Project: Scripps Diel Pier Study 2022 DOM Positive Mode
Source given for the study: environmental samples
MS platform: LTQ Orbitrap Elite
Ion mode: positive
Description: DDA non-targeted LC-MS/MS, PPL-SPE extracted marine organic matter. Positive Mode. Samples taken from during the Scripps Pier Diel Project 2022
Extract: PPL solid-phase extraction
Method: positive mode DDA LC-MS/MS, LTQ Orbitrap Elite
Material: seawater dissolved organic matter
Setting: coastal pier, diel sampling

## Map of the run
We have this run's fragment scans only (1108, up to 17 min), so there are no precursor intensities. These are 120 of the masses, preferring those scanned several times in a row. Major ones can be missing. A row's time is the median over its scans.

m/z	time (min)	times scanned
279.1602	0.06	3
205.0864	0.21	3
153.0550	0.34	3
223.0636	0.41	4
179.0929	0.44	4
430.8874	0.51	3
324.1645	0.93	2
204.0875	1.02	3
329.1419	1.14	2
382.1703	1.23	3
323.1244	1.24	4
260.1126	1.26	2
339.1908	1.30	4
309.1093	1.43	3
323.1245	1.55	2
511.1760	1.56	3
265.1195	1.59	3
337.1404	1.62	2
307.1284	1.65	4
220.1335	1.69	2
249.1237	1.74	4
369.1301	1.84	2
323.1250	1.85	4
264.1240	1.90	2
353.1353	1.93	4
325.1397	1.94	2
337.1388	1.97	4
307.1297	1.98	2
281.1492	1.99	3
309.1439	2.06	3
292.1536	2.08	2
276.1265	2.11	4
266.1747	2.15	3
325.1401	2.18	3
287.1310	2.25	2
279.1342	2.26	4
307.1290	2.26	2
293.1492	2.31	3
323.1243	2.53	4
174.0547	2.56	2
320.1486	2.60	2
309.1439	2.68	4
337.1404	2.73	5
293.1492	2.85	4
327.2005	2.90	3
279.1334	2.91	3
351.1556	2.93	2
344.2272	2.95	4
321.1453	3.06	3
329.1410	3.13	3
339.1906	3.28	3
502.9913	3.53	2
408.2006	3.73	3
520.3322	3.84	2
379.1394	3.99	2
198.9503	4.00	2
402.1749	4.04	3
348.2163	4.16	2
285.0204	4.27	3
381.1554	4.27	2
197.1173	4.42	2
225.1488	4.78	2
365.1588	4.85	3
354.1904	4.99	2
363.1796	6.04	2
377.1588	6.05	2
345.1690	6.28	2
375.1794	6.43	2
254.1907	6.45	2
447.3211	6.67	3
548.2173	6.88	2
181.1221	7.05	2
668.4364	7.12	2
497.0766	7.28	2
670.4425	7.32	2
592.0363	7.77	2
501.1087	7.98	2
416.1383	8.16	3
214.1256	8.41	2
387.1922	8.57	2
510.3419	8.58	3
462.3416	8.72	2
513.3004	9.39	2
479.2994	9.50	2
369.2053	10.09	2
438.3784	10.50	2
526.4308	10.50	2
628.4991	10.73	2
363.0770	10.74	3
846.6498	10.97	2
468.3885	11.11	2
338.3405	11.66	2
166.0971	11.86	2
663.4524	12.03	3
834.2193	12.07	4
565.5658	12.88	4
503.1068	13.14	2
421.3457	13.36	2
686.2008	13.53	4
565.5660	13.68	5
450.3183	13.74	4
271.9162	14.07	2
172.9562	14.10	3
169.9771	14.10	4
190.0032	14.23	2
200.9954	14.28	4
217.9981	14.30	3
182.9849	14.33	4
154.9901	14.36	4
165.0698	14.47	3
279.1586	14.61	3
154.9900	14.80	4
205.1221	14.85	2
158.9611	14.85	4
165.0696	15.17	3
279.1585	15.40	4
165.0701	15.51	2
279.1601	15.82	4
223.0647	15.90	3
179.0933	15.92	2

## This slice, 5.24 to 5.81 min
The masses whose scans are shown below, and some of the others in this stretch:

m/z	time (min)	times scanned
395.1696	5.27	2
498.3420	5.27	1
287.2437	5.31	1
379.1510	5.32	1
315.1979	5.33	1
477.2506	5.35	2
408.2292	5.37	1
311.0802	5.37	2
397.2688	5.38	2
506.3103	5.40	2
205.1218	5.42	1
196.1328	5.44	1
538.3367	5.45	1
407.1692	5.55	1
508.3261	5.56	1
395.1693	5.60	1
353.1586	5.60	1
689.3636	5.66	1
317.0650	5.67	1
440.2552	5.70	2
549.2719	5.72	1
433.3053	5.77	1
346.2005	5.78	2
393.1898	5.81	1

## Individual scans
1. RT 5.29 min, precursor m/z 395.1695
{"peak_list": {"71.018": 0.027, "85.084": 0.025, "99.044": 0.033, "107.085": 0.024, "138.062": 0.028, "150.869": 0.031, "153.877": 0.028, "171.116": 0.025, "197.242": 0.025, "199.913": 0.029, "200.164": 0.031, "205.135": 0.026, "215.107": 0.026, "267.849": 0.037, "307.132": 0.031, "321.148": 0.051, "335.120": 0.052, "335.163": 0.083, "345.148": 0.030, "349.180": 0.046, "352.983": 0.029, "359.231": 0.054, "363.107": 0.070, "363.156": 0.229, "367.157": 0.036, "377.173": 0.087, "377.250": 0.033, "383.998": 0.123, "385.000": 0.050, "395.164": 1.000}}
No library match. No confident formula. Neutral losses: C6H12O6 to 215.107. Low-mass fragments fit 171.116 C13H15+, 107.085 C8H11+, 99.044 C5H7O2+.

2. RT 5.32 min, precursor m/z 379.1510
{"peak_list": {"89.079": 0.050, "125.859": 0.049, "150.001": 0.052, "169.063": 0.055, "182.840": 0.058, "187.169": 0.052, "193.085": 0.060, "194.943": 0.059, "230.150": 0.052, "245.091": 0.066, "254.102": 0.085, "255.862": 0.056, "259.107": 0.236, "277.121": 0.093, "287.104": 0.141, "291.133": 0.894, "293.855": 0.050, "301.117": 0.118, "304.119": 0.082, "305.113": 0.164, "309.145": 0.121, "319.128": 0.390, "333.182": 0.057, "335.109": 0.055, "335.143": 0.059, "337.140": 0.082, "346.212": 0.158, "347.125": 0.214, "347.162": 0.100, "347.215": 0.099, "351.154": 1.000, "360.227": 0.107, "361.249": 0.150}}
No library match. No confident formula. Neutral losses: CO to 351.154, C2H4O2 to 319.128.

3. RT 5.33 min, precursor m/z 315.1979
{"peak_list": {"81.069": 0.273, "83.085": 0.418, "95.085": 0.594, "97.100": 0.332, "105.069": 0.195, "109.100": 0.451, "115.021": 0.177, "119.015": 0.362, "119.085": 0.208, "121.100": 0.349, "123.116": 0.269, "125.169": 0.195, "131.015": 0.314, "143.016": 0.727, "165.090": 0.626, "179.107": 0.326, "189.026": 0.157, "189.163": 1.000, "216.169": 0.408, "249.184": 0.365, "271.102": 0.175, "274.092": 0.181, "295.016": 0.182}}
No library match. Tentative formulas, best first: C17H31O3S+, score 0.18. Low-mass fragments fit 123.116 C9H15+, 121.100 C9H13+, 109.100 C8H13+, 105.069 C8H9+, 97.100 C7H13+, 95.085 C7H11+, 83.085 C6H11+, 81.069 C6H9+.

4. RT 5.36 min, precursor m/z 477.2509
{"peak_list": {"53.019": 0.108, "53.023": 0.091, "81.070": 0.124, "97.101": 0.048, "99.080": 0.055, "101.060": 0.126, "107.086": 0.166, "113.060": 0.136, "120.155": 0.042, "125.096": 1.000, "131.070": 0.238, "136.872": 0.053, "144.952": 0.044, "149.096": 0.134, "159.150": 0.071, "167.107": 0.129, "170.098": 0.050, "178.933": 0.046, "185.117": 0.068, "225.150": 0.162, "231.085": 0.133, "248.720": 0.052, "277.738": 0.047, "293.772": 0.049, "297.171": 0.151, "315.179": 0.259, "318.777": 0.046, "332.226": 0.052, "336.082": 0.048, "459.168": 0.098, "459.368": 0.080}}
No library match. No confident formula. Low-mass fragments fit 131.070 C6H11O3+, 125.096 C8H13O+, 113.060 C6H9O2+, 107.086 C8H11+, 101.060 C5H9O2+, 99.080 C6H11O+, 81.070 C6H9+.

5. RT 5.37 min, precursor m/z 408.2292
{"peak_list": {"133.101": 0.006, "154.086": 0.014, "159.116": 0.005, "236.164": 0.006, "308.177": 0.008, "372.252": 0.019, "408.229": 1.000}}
Best ion formula, uncertain: C23H35ClNO3+. This ion alone may not settle the call.
Peak formulas, by exact mass:
  408.229 precursor
  372.252 C23H34NO3+ loss of HCl
  308.177 C18H27ClNO+
  236.164 C14H22NO2+
  159.116 C12H15+
  154.086 C8H12NO2+
  133.101 C10H13+

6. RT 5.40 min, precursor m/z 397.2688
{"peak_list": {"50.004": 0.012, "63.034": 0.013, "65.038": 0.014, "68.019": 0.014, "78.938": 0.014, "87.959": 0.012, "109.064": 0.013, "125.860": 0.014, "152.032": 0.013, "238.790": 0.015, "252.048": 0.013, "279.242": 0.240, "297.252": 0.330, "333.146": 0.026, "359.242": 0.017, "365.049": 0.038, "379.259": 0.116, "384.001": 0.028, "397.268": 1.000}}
Best ion formula, uncertain: C21H37N2O5+. A better scan would help confirm this.
Peak formulas, by exact mass:
  397.268 precursor
  297.252 C17H33N2O2+
  279.242 C17H31N2O+
  109.064 C7H9O+
  65.038 C5H5+

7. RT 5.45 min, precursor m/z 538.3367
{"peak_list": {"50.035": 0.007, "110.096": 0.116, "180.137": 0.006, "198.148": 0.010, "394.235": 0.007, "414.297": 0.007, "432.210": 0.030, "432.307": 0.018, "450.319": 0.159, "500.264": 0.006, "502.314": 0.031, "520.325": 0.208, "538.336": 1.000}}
Ion formula C29H48NO8+; adduct and structure open.
Peak formulas, by exact mass:
  538.336 precursor
  520.325 C29H46NO7+ loss of H2O
  502.314 C29H44NO6+ loss of 2 H2O
  450.319 C26H44NO5+ loss of C3H4O3
  432.307 C26H42NO4+
  198.148 C11H20NO2+
  110.096 C7H12N+

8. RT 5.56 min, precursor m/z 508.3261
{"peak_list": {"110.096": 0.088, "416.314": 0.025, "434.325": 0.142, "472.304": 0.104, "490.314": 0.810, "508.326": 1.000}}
Ion formula C28H46NO7+; adduct and structure open.
Peak formulas, by exact mass:
  508.326 precursor
  490.314 C28H44NO6+ loss of H2O
  472.304 C28H42NO5+ loss of 2 H2O
  434.325 C26H44NO4+ loss of C2H2O3
  110.096 C7H12N+

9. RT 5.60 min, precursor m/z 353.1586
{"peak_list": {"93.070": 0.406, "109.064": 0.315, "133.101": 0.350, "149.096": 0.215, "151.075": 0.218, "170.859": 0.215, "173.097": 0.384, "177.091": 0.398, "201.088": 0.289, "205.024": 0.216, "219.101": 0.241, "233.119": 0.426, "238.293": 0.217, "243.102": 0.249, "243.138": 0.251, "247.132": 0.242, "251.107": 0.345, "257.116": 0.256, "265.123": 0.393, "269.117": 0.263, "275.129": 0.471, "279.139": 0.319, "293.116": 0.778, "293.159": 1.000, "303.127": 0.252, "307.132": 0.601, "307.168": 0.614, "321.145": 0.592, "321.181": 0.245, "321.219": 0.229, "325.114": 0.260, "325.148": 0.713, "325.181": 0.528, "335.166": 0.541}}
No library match. No confident formula. Low-mass fragments fit 151.075 C9H11O2+, 149.096 C10H13O+, 133.101 C10H13+, 93.070 C7H9+.

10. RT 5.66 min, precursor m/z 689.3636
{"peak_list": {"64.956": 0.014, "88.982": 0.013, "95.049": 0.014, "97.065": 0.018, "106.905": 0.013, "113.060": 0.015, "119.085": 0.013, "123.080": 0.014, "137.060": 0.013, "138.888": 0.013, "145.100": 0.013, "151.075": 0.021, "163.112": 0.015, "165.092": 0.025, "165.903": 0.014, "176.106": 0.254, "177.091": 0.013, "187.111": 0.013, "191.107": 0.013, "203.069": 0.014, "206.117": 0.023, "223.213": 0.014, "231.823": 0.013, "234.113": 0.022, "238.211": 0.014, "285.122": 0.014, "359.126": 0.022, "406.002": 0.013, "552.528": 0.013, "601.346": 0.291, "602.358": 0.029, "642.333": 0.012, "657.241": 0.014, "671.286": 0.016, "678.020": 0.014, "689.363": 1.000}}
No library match. No confident formula. Low-mass fragments fit 151.075 C9H11O2+, 97.065 C6H9O+.

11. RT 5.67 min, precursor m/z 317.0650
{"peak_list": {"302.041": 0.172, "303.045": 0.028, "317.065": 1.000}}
Ion formula C16H13O7+; adduct and structure open. Likely class: Flavonoids.
Peak formulas, by exact mass:
  317.065 precursor
  302.041 C15H10O7+•

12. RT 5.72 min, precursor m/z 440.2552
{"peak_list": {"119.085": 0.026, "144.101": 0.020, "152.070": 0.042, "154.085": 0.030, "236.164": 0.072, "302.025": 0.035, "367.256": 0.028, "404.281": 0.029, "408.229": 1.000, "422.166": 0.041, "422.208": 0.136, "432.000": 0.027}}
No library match. Tentative formulas, best first: C23H39NO5P+, score 0.48. Neutral losses: CH4O to 408.229.

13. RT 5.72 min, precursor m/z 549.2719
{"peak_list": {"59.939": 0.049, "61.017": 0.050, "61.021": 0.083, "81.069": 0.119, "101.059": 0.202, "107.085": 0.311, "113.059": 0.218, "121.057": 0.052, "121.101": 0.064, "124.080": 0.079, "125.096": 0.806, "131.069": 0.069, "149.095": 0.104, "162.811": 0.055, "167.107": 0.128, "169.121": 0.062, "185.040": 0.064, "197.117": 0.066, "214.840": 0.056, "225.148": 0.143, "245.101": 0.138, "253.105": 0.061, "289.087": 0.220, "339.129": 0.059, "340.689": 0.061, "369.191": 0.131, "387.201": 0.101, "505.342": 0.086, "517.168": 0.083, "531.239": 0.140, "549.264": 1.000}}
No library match. No confident formula. Low-mass fragments fit 167.107 C10H15O2+, 149.095 C10H13O+, 131.069 C6H11O3+, 125.096 C8H13O+, 121.101 C9H13+, 113.059 C6H9O2+, 107.085 C8H11+, 101.059 C5H9O2+, 81.069 C6H9+.

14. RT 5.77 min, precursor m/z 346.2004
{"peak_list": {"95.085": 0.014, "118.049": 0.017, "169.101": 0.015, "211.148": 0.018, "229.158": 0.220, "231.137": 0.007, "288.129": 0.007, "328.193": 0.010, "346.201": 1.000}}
Ion formula C20H28NO4+; adduct and structure open.
Peak formulas, by exact mass:
  346.201 precursor
  229.158 C16H21O+
  211.148 C16H19+
  169.101 C13H13+
  118.049 C4H8NO3+
  95.085 C7H11+

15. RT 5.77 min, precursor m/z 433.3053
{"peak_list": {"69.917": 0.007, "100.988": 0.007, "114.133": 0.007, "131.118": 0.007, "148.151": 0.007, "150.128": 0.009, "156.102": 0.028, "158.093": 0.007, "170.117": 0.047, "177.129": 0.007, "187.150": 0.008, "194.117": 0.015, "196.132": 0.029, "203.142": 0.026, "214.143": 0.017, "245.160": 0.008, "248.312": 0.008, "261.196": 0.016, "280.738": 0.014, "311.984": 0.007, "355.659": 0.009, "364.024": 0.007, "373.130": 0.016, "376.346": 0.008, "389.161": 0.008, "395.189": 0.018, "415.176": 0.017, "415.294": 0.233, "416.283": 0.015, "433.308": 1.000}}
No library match. Tentative formulas, best first: C25H41N2O4+, score 0.94. The first would be C25H40N2O4 as [M+H]+. Under C25H41N2O4+: assigned ions: 415.294 C25H39N2O3+, 214.143 C11H20NO3+, 203.142 C14H19O+, 196.132 C11H18NO2+, 194.117 C11H16NO2+, 170.117 C9H16NO2+, 156.102 C8H14NO2+. Neutral losses: H2O to 415.294.

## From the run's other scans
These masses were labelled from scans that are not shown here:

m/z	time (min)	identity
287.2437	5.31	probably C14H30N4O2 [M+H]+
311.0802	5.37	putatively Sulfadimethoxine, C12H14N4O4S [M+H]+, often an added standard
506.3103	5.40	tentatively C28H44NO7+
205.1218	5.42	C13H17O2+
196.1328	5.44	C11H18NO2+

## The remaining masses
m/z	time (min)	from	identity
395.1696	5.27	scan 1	unknown
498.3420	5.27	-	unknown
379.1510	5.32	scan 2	unknown
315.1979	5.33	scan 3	unknown
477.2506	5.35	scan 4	unknown
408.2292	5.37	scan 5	tentatively C23H35ClNO3+
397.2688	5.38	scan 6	tentatively C21H37N2O5+
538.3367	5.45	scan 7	C29H48NO8+
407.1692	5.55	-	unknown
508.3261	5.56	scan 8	C28H46NO7+
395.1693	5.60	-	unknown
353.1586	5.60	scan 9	unknown
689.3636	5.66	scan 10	unknown
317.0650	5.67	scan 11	C16H13O7+
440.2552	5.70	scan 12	unknown
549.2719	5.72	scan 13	unknown
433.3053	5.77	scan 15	unknown
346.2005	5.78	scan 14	C20H28NO4+
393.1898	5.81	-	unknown